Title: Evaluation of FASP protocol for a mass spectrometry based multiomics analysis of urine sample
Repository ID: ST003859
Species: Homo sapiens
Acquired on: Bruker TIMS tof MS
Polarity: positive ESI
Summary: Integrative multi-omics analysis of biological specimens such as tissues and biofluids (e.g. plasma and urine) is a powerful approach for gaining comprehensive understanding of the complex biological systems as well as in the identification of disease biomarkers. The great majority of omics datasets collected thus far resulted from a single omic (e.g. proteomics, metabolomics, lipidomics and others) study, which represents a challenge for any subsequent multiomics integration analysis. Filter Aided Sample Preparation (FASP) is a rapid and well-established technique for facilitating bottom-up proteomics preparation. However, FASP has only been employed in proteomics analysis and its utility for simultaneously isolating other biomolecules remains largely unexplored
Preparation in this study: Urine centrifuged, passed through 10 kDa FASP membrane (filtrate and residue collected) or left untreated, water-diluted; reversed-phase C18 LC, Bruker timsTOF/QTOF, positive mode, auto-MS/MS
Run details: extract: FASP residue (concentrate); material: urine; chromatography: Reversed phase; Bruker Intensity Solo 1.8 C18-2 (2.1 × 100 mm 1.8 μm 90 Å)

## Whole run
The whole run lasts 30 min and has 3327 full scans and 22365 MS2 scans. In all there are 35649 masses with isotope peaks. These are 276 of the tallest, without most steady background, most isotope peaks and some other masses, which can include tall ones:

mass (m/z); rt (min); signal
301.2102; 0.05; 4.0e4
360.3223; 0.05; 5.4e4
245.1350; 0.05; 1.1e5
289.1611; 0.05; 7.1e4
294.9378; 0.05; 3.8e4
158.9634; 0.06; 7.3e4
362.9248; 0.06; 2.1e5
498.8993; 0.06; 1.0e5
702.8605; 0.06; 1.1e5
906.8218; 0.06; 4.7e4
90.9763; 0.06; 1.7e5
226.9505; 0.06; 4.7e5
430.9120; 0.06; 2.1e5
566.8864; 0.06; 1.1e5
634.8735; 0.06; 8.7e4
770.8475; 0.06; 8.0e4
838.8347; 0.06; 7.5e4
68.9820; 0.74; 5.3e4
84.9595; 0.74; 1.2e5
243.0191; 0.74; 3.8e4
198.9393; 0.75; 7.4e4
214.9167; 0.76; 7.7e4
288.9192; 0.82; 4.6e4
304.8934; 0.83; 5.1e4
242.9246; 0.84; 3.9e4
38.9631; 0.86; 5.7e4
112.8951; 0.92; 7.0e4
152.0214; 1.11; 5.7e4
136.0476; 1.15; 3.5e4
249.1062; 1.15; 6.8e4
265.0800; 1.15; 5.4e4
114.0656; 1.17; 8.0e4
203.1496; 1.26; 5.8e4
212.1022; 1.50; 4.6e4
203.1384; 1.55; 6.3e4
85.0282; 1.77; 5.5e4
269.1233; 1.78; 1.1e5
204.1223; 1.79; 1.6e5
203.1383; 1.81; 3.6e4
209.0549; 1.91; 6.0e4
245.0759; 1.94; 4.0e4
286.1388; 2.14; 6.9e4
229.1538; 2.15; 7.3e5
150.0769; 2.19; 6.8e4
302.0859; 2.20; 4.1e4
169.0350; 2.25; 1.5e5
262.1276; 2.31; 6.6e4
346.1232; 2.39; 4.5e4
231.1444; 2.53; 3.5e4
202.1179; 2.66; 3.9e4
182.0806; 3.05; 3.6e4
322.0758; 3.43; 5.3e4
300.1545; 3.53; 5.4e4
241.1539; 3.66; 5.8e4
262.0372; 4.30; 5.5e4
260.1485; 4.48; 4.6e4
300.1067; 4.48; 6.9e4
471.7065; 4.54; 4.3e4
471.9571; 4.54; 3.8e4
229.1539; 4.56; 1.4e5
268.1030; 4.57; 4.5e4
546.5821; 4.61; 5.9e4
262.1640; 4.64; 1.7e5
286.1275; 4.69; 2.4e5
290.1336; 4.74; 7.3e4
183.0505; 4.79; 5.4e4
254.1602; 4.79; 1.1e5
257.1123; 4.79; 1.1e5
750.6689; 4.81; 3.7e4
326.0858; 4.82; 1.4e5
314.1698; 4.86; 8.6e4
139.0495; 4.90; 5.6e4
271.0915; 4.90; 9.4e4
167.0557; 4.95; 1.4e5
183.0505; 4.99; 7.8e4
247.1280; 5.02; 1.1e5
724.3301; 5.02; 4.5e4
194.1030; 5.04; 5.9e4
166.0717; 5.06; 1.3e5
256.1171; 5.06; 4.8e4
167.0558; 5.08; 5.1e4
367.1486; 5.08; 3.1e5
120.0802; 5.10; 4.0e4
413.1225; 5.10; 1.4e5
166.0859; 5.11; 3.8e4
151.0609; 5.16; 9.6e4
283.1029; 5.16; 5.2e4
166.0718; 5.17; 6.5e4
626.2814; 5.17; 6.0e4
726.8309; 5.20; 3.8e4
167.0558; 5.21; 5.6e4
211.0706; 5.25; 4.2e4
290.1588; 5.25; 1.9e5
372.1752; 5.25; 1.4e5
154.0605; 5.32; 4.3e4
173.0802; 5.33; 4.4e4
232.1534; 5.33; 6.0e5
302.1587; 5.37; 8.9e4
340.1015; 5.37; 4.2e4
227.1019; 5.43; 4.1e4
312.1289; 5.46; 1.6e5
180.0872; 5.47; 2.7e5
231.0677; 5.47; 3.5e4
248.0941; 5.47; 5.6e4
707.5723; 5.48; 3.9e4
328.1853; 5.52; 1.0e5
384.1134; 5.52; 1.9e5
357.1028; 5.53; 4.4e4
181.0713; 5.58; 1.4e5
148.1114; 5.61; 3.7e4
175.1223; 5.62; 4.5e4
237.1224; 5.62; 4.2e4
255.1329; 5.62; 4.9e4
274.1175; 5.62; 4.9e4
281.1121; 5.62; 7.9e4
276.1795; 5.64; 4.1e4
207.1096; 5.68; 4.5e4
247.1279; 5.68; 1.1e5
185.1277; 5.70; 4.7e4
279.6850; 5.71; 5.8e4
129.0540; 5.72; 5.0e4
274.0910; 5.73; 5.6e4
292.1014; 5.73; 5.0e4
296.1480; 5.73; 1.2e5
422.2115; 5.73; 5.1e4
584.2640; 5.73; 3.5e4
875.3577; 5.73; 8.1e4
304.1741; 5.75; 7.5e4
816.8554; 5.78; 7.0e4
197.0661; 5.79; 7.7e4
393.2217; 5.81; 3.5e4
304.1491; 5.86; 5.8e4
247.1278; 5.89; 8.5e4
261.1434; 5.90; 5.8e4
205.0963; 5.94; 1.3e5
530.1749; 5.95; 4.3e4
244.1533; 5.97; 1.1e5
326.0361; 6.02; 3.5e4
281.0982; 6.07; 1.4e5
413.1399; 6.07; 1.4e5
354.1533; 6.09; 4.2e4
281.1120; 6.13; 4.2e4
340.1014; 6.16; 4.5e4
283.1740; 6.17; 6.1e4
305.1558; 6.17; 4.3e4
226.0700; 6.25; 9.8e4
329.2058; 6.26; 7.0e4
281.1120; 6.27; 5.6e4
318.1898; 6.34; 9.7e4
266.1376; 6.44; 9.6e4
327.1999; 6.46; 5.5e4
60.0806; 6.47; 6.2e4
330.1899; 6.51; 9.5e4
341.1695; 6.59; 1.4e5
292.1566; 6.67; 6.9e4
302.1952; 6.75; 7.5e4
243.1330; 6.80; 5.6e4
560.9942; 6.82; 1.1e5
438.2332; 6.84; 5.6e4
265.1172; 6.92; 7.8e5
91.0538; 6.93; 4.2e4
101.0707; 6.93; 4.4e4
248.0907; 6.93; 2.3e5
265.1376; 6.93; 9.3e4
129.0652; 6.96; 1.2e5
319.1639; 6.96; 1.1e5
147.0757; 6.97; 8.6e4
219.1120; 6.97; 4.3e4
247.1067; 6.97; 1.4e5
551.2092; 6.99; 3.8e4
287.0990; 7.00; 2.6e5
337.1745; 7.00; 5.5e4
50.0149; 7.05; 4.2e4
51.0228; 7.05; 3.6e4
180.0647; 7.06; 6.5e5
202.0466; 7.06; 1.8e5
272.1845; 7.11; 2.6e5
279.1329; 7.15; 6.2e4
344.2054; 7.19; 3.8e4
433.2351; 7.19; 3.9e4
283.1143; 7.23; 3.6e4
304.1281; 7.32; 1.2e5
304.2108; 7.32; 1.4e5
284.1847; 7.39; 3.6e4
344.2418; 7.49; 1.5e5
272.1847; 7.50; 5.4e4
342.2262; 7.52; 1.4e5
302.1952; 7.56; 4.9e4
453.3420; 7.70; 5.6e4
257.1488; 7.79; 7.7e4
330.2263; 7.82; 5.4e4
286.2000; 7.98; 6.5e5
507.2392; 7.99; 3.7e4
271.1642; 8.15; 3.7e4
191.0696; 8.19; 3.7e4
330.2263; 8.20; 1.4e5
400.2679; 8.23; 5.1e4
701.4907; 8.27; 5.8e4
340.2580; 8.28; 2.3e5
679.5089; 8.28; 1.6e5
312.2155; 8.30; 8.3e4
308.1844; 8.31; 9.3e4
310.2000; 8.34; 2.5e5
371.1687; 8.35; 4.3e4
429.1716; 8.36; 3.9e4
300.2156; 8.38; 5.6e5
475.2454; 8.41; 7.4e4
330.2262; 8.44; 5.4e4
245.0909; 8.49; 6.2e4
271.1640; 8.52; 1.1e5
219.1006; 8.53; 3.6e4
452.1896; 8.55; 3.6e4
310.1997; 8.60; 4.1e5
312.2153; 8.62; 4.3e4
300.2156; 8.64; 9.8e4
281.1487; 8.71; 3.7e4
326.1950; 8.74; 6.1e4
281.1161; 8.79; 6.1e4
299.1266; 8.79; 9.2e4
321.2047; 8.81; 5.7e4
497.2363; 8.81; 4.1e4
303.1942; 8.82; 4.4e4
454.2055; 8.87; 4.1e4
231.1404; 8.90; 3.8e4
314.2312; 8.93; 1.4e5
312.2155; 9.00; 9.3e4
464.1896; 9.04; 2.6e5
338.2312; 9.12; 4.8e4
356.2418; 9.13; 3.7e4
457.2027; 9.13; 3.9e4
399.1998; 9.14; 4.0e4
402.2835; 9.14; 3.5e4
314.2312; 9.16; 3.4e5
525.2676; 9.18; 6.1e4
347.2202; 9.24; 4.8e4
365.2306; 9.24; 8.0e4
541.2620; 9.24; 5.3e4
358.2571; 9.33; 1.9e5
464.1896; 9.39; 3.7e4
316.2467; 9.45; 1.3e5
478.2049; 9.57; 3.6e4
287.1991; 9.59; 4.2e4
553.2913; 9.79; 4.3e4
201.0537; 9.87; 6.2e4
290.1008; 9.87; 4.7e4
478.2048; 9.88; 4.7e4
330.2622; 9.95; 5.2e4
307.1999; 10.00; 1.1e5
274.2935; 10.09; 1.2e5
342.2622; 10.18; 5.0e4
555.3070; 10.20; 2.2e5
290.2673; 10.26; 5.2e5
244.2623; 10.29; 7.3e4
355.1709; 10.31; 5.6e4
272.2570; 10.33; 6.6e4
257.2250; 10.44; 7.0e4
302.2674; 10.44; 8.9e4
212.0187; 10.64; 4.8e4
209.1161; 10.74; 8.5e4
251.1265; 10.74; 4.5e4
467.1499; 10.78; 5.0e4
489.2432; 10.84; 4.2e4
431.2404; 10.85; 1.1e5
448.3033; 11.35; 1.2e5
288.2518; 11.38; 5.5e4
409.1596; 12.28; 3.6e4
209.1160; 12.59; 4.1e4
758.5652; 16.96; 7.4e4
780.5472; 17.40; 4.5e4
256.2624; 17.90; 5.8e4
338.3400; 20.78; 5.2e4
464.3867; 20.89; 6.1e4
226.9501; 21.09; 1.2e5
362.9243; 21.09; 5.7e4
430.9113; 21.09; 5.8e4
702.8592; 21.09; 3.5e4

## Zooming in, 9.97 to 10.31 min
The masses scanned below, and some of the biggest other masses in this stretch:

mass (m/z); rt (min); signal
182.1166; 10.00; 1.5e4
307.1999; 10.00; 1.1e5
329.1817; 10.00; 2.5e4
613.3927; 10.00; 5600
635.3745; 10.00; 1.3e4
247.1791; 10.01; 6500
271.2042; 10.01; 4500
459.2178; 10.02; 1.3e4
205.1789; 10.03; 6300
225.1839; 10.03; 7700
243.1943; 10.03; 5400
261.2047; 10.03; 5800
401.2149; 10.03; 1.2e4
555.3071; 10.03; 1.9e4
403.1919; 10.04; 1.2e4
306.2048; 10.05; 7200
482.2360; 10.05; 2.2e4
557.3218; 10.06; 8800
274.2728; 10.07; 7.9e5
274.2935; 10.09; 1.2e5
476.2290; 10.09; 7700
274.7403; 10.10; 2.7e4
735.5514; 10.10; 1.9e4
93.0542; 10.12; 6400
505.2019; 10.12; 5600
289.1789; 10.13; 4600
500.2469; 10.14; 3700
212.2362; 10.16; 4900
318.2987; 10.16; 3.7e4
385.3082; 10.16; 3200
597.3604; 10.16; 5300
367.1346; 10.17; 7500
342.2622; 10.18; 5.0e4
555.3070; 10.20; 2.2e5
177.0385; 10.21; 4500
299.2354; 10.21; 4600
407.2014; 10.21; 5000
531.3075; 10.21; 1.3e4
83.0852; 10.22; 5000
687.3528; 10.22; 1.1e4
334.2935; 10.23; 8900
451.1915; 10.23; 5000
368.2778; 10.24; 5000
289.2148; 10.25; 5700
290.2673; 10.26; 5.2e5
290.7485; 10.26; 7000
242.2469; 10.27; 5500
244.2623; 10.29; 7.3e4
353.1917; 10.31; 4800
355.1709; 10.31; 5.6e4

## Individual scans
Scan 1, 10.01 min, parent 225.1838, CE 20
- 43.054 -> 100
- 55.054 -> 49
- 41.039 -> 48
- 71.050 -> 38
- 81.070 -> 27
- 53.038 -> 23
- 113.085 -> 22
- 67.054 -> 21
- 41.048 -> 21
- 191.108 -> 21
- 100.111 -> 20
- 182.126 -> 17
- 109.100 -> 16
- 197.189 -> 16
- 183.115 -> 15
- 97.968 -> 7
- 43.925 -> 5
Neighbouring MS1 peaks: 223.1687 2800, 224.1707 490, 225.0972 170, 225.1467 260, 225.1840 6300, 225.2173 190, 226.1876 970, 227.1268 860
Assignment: The ion is C14H25O2+. Estimated probability 0.91.
Assigned peaks: m/z 197.189 C13H25O+ (CO lost); m/z 109.100 C8H13+; m/z 81.070 C6H9+; m/z 67.054 C5H7+; m/z 55.054 C4H7+; m/z 53.038 C4H5+; m/z 43.054 C3H7+; m/z 41.039 C3H5+

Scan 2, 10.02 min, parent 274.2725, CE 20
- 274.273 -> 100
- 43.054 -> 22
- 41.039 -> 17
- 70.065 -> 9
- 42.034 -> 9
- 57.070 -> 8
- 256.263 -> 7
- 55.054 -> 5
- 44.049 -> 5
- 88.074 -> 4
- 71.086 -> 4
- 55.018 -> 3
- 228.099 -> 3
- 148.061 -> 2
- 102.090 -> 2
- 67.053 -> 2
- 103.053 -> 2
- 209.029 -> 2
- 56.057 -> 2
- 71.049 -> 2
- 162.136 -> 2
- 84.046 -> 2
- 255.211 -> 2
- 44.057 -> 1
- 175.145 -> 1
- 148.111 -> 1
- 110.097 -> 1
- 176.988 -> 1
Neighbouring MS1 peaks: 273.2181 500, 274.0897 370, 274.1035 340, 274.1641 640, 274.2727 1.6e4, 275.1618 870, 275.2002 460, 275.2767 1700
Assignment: The ion is C16H36NO2+. Estimated probability 0.96.
Assigned peaks: m/z 274.273 C16H36NO2+ (precursor); m/z 256.263 C16H34NO+ (H2O lost); m/z 102.090 C5H12NO+; m/z 71.086 C5H11+; m/z 71.049 C4H7O+; m/z 70.065 C4H8N+; m/z 57.070 C4H9+; m/z 55.054 C4H7+; m/z 55.018 C3H3O+; m/z 44.049 C2H6N+; m/z 43.054 C3H7+; m/z 42.034 C2H4N+; m/z 41.039 C3H5+

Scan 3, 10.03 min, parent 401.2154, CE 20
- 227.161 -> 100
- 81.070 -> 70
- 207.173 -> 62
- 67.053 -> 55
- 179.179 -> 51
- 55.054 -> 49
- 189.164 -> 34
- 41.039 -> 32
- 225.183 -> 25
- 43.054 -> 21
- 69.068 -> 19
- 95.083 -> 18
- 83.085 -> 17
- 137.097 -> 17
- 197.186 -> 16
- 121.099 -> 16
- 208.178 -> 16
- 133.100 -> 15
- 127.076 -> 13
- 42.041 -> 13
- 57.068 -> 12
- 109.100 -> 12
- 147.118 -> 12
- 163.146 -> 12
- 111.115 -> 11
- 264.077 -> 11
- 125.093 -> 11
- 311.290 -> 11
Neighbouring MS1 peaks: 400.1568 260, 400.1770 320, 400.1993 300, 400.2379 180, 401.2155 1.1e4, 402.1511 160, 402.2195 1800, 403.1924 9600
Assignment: Ion formula probably C20H33O8+. Estimated probability 0.59.
Assigned peaks: m/z 225.183 C14H25O2+; m/z 207.173 C14H23O+; m/z 189.164 C14H21+; m/z 179.179 C13H23+; m/z 133.100 C10H13+; m/z 127.076 C7H11O2+; m/z 109.100 C8H13+; m/z 83.085 C6H11+; m/z 81.070 C6H9+; m/z 55.054 C4H7+; m/z 43.054 C3H7+; m/z 41.039 C3H5+

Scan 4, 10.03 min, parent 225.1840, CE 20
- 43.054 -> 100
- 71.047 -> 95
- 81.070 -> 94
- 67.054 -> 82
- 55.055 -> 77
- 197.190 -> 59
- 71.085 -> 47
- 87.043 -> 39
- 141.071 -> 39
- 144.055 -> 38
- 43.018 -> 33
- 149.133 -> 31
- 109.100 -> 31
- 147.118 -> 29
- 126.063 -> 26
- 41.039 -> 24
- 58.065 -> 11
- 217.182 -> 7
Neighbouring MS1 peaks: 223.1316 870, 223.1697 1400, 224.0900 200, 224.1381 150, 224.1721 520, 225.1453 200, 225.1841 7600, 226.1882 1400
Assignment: Elutes with scan 3, whose fragments include this mass, so it may be a piece broken off in the ion source. Without that clue: The ion is C14H25O2+. Estimated probability 0.93.
Chance of each structure for C14H24O2 [M+H]+: Terpinyl butyrate, CCCC(=O)OC(C)(C)C1CC=C(C)CC1 (0.22); dodeca-1,3-dienyl acetate, CCCCCCCCC=CC=COC(C)=O (0.04); not listed (0.74)
Assigned peaks: m/z 197.190 C13H25O+ (CO lost); m/z 149.133 C11H17+ (C3H8O2 lost); m/z 109.100 C8H13+; m/z 81.070 C6H9+; m/z 71.085 C5H11+; m/z 67.054 C5H7+; m/z 55.055 C4H7+; m/z 43.054 C3H7+; m/z 43.018 C2H3O+; m/z 41.039 C3H5+

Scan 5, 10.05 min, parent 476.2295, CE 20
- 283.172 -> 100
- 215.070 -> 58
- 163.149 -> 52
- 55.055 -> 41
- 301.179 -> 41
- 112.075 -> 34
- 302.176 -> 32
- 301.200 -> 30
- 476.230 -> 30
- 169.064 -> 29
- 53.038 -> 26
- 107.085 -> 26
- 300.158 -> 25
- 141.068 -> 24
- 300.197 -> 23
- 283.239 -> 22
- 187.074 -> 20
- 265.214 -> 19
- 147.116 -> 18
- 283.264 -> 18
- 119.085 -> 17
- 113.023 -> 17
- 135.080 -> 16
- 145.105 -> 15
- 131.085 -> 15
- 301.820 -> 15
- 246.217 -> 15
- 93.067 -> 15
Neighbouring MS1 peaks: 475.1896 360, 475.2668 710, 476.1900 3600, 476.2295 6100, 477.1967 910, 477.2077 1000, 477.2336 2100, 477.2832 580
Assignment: By mass alone: 147.116 C11H15+, 135.080 C9H11O+, 131.085 C10H11+, 119.085 C9H11+, 113.023 C5H5O3+, 107.085 C8H11+, 55.055 C4H7+, 53.038 C4H5+.

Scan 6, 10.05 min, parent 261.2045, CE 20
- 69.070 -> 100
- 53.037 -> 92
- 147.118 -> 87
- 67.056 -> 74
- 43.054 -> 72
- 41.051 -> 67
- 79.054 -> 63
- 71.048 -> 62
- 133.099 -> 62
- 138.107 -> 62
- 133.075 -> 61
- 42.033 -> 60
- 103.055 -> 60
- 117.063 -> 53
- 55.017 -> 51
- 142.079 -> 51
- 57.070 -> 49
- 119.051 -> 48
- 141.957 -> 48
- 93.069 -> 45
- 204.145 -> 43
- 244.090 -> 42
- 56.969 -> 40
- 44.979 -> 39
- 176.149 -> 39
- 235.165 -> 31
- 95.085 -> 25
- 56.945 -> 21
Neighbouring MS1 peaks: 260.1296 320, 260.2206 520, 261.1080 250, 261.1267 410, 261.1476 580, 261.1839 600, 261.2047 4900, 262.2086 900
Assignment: Ion formula probably C14H29O4+.

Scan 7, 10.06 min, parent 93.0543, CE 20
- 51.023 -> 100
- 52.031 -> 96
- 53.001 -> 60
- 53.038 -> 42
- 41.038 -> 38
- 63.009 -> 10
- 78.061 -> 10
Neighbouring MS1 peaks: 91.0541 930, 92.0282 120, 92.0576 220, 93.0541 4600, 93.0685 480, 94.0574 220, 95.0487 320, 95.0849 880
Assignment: Ion formula probably C3H9O3+. Much of the strong signal is not assigned to this ion.

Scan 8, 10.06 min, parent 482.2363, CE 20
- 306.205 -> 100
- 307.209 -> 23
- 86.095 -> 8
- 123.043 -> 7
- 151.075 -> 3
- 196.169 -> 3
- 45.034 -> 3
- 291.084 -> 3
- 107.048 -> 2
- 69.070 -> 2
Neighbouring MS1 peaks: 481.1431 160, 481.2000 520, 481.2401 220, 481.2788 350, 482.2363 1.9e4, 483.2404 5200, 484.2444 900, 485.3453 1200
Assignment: Ion formula probably C24H36NO9+. Another ion of the same compound would help confirm this. Estimated probability 0.68.
Assigned peaks: m/z 306.205 C18H28NO3+; m/z 86.095 C5H12N+

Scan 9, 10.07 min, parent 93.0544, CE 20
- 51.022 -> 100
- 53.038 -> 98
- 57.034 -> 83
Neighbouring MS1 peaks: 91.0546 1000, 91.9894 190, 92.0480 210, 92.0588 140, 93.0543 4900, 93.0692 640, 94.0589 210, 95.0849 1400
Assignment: Ion formula probably C3H9O3+. A better scan would help confirm this. Much of the strong signal is not assigned to this ion.

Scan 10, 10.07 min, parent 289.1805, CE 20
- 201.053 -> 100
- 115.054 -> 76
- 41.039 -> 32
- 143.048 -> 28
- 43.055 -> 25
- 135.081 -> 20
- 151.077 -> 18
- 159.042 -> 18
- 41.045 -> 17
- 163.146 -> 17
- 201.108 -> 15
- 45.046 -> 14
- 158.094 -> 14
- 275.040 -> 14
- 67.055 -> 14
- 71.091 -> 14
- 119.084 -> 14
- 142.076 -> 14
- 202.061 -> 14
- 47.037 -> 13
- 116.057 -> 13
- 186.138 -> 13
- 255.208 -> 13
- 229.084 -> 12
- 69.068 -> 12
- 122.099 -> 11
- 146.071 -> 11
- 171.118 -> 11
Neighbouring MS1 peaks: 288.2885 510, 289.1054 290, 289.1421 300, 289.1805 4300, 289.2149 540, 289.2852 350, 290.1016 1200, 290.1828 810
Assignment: By mass alone: 115.054 C9H7+.

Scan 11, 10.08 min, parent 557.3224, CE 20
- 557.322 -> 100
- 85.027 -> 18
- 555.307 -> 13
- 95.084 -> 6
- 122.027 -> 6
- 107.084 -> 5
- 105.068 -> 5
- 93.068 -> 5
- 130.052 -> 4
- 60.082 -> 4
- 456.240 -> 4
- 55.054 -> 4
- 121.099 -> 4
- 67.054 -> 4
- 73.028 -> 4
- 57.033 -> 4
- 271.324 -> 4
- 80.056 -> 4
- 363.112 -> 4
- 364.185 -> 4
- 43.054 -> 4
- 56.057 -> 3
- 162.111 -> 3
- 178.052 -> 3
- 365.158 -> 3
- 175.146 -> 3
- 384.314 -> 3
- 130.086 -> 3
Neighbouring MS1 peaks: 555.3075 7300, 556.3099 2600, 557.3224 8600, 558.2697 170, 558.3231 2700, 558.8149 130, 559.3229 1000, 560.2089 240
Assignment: By mass alone: 130.086 C6H12NO2+, 73.028 C3H5O2+, 67.054 C5H7+, 57.033 C3H5O+, 55.054 C4H7+, 43.054 C3H7+.

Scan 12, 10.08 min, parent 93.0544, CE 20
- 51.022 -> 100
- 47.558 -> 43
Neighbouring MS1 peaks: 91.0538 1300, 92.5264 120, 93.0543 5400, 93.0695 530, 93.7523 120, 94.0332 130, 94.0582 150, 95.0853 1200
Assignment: Ion formula probably C3H9O3+. A better scan would help confirm this.

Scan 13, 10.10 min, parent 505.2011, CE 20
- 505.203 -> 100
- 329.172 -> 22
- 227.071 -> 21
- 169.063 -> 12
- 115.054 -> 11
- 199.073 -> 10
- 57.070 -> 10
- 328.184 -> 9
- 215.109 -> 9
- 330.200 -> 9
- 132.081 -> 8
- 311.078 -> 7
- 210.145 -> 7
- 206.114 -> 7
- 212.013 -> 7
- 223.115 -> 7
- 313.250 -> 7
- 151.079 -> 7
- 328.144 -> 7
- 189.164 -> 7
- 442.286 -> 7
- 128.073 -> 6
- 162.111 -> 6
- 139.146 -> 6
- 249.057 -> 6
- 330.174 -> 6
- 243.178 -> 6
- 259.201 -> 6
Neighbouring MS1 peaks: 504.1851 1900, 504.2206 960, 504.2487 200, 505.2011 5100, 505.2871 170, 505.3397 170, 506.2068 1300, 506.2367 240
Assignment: Ion formula probably C24H34NaO10+. Another ion of the same compound would help confirm this.

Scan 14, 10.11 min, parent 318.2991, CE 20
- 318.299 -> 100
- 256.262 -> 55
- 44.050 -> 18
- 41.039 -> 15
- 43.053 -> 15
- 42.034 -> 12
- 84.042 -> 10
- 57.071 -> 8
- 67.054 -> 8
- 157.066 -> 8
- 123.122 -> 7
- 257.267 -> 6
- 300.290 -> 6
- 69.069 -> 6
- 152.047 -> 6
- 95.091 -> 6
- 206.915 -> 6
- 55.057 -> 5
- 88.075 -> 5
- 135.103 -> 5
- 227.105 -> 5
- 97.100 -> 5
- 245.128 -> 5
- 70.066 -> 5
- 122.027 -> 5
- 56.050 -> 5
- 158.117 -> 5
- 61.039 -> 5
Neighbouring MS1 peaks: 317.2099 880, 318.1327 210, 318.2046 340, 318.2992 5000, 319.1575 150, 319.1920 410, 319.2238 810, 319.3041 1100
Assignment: The ion is C18H40NO3+. Estimated probability 0.97.
Chance of each structure for C18H36O3 [M+NH4]+: 10(S)-Hydroxyoctadecanoic acid, CCCCCCCCC(O)CCCCCCCCC(=O)O (0.12); 7-hydroxyoctadecanoic acid, CCCCCCCCCCCC(O)CCCCCC(=O)O (0.07); 16-hydroxy stearic acid, CCC(O)CCCCCCCCCCCCCCC(=O)O (0.06); not listed (0.75)
Assigned peaks: m/z 318.299 C18H40NO3+ (precursor); m/z 256.262 C16H34NO+ (C2H6O2 lost); m/z 158.117 C8H16NO2+; m/z 97.100 C7H13+; m/z 88.075 C4H10NO+; m/z 70.066 C4H8N+; m/z 69.069 C5H9+; m/z 67.054 C5H7+; m/z 57.071 C4H9+; m/z 56.050 C3H6N+; m/z 44.050 C2H6N+; m/z 43.053 C3H7+; m/z 42.034 C2H4N+; m/z 41.039 C3H5+

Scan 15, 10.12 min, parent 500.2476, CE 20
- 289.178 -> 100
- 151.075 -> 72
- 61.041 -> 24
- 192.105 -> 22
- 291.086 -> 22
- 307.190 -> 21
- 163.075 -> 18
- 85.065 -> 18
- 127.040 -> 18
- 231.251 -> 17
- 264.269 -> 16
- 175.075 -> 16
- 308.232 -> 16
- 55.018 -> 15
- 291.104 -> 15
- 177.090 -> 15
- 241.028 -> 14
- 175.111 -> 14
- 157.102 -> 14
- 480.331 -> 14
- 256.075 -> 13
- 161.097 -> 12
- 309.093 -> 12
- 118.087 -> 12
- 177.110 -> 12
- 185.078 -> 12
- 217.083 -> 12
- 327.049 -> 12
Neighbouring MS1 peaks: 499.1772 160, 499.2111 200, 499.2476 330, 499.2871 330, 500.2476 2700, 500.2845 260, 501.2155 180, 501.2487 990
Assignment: Ion formula probably C24H38NO10+. A better scan would help confirm this. Estimated probability 0.70.
Assigned peaks: m/z 307.190 C18H27O4+; m/z 289.178 C18H25O3+; m/z 256.075 C18H10NO+; m/z 177.090 C11H13O2+; m/z 175.111 C12H15O+; m/z 175.075 C11H11O2+; m/z 163.075 C10H11O2+; m/z 151.075 C9H11O2+; m/z 85.065 C5H9O+; m/z 55.018 C3H3O+

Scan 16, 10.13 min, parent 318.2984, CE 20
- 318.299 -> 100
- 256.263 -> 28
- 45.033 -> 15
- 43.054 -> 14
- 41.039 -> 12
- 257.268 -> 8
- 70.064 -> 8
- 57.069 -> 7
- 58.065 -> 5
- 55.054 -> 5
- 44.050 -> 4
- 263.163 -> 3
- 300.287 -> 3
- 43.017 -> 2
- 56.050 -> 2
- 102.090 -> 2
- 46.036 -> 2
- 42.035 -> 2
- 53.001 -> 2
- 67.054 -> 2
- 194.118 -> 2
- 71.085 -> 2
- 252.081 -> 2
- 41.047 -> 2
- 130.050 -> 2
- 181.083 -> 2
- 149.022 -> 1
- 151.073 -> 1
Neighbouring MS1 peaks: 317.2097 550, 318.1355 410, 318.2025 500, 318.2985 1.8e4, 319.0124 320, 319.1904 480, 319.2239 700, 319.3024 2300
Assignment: Ion formula probably C18H40NO3+. Estimated probability 0.77.
Assigned peaks: m/z 318.299 C18H40NO3+ (precursor); m/z 256.263 C16H34NO+ (C2H6O2 lost); m/z 102.090 C5H12NO+; m/z 71.085 C5H11+; m/z 70.064 C4H8N+; m/z 67.054 C5H7+; m/z 58.065 C3H8N+; m/z 57.069 C4H9+; m/z 56.050 C3H6N+; m/z 55.054 C4H7+; m/z 53.001 C3HO+; m/z 45.033 C2H5O+; m/z 44.050 C2H6N+; m/z 43.054 C3H7+; m/z 43.017 C2H3O+; m/z 41.039 C3H5+

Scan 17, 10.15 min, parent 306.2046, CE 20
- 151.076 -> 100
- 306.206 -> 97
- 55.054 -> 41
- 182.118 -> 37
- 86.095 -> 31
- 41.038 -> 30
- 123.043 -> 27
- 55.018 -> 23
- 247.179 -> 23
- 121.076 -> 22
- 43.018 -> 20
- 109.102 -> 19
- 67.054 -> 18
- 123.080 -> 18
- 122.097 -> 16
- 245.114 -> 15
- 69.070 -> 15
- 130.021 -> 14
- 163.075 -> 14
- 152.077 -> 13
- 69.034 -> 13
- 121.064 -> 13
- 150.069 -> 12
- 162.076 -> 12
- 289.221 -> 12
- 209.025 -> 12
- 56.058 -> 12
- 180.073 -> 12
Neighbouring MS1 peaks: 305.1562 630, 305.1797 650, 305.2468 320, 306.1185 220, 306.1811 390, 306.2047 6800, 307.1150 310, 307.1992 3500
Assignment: Elutes with scan 8, whose fragments include this mass, so it may be a piece formed before the scan. Going by this scan only: Ion formula probably C18H28NO3+. Estimated probability 0.57.
Assigned peaks: m/z 306.206 C18H28NO3+ (precursor); m/z 182.118 C10H16NO2+; m/z 163.075 C10H11O2+; m/z 151.076 C9H11O2+; m/z 123.080 C8H11O+; m/z 123.043 C7H7O2+; m/z 121.064 C8H9O+; m/z 86.095 C5H12N+; m/z 69.070 C5H9+; m/z 69.034 C4H5O+; m/z 67.054 C5H7+; m/z 55.054 C4H7+; m/z 55.018 C3H3O+; m/z 43.018 C2H3O+; m/z 41.038 C3H5+

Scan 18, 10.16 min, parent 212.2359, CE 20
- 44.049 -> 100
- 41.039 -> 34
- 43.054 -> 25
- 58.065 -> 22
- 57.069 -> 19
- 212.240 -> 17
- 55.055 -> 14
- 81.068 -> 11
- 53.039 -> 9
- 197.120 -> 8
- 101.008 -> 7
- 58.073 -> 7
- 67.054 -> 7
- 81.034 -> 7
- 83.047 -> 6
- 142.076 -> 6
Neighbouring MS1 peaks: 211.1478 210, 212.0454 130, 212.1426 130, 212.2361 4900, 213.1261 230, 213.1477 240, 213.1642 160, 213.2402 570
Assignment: The ion is C14H30N+. Estimated probability 0.99.
Assigned peaks: m/z 67.054 C5H7+; m/z 58.065 C3H8N+; m/z 57.069 C4H9+; m/z 55.055 C4H7+; m/z 44.049 C2H6N+; m/z 43.054 C3H7+; m/z 41.039 C3H5+

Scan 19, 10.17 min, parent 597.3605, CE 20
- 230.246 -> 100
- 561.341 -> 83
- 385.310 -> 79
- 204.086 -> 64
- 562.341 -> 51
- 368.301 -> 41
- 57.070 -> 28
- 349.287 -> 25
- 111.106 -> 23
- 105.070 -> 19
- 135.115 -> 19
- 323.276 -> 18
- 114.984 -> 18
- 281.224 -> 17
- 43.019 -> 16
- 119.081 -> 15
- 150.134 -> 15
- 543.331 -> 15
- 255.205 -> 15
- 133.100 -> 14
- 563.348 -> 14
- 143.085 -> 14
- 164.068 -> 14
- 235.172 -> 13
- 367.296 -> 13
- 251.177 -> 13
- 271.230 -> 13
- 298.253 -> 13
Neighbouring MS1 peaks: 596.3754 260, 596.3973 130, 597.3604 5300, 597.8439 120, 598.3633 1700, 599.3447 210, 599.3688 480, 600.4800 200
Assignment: Ion formula probably C32H53O10+. A better scan would help confirm this.

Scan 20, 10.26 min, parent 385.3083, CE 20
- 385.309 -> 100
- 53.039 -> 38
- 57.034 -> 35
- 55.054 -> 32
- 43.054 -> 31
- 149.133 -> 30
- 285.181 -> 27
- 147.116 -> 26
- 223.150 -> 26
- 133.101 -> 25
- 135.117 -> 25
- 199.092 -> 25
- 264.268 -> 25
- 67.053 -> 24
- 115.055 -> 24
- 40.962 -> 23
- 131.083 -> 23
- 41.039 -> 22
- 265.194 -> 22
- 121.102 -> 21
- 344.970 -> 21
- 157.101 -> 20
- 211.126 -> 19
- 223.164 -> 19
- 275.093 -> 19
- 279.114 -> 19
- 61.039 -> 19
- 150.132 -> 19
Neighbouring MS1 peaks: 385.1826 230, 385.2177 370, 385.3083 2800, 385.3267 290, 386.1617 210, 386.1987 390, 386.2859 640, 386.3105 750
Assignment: Comes out with scan 19, whose fragments include this mass, so it may be a piece formed before the scan. From this scan alone: Ion formula probably C26H41O2+. Possibly formed in the source.

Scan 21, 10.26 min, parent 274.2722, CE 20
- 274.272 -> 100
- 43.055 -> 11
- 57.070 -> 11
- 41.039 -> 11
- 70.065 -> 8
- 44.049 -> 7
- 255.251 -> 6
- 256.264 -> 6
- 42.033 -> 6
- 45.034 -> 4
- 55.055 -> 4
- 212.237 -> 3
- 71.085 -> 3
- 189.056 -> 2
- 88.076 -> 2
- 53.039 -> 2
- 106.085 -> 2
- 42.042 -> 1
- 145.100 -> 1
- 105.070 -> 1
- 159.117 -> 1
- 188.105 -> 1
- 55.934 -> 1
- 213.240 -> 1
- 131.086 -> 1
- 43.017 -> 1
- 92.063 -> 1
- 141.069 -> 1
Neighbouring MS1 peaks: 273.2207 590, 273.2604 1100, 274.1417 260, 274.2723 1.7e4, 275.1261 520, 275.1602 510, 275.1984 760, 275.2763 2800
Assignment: Ion C16H36NO2+, likely [M+H]+ of C16H35NO2; structure open. Estimated probability 0.74.
Assigned peaks: m/z 274.272 C16H36NO2+ (precursor); m/z 212.237 C14H30N+ (C2H6O2 lost); m/z 88.076 C4H10NO+; m/z 71.085 C5H11+; m/z 70.065 C4H8N+; m/z 57.070 C4H9+; m/z 55.055 C4H7+; m/z 53.039 C4H5+; m/z 45.034 C2H5O+; m/z 44.049 C2H6N+; m/z 43.055 C3H7+; m/z 43.017 C2H3O+; m/z 42.033 C2H4N+; m/z 41.039 C3H5+

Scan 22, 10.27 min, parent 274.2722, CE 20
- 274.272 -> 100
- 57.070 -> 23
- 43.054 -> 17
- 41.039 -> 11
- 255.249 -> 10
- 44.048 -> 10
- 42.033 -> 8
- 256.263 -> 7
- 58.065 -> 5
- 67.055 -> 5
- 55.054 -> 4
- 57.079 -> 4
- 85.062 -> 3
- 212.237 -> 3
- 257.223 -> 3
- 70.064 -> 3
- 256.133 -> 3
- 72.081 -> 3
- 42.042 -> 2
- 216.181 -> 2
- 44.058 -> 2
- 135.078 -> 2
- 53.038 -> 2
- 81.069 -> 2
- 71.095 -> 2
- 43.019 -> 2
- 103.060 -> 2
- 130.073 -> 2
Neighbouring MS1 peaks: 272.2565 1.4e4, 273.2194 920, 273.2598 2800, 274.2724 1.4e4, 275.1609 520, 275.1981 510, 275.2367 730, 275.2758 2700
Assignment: The ion is C16H36NO2+. Estimated probability 0.96.
Assigned peaks: m/z 274.272 C16H36NO2+ (precursor); m/z 256.263 C16H34NO+ (H2O lost); m/z 212.237 C14H30N+ (C2H6O2 lost); m/z 81.069 C6H9+; m/z 72.081 C4H10N+; m/z 58.065 C3H8N+; m/z 57.070 C4H9+; m/z 55.054 C4H7+; m/z 53.038 C4H5+; m/z 44.048 C2H6N+; m/z 43.054 C3H7+; m/z 43.019 C2H3O+; m/z 41.039 C3H5+

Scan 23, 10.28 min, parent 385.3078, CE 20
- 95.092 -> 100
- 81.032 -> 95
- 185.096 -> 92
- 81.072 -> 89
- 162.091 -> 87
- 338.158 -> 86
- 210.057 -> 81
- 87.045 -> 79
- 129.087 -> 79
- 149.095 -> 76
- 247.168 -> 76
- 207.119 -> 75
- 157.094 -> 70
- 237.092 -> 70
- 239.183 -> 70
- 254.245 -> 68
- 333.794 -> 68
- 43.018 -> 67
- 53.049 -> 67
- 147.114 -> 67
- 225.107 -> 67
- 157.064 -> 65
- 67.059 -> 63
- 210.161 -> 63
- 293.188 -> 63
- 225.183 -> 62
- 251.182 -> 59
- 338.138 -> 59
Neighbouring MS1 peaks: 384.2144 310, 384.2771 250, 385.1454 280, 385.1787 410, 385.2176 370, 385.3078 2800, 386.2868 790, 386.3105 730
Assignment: Comes out with scan 19, whose fragments include this mass, so it may be a piece broken off in the ion source. Going by this scan only: Ion formula probably C26H41O2+. Possibly formed in the source. Much of the strong signal is not assigned to this ion.

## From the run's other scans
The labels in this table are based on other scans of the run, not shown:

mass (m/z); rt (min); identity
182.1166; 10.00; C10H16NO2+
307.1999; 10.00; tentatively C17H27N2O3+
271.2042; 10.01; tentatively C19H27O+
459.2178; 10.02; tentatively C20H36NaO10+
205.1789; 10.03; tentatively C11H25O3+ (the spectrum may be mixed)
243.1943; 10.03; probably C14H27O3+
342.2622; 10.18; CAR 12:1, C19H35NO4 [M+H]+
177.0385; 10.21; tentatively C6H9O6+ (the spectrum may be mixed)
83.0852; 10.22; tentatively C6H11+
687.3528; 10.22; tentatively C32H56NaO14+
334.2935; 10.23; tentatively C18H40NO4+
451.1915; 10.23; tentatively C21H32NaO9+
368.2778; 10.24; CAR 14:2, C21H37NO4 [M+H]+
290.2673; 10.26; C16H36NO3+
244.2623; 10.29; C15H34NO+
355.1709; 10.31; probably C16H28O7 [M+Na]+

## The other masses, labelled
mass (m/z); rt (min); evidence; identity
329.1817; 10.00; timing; probably [M+Na]+ of the molecule that gives 307.1999 (tentatively C17H26N2O3)
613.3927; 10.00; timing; probably [2M+H]+ of the molecule that gives 307.1999 (tentatively C17H26N2O3)
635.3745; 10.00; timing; probably [2M+Na]+ of the molecule that gives 307.1999 (tentatively C17H26N2O3)
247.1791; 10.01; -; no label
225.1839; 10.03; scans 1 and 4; C14H25O2+
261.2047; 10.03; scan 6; tentatively C14H29O4+
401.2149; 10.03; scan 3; tentatively C20H33O8+
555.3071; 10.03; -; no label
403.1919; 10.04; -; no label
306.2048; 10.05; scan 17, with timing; C18H28NO3+, probably an in-source fragment of the molecule that gives 482.2360 (tentatively C24H36NO9+)
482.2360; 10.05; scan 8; tentatively C24H36NO9+
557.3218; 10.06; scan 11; no label
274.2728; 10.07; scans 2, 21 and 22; probably C16H35NO2 [M+H]+
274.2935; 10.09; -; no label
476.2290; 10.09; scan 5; no label
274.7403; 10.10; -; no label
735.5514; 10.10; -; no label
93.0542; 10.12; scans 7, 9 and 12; tentatively C3H9O3+ (the spectrum may be mixed)
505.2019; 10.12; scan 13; tentatively C24H34NaO10+
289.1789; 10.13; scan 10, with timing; probably an in-source fragment of the molecule that gives 500.2469 (tentatively C24H38NO10+)
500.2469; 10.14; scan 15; tentatively C24H38NO10+
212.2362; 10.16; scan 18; C14H30N+
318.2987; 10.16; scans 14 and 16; C18H40NO3+
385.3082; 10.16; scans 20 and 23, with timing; C26H41O2+, probably an in-source fragment of the molecule that gives 597.3604 (tentatively C32H53O10+)
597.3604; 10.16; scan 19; tentatively C32H53O10+
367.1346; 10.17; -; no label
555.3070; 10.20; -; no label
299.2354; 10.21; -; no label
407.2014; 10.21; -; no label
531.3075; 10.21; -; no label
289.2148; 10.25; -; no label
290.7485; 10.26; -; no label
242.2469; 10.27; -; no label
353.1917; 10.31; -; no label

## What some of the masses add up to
- At 10.00 min, 4 masses probably come from one molecule, C17H26N2O3: 307.1999 [M+H]+, 329.1817 [M+Na]+, 613.3927 [2M+H]+ and 635.3745 [2M+Na]+.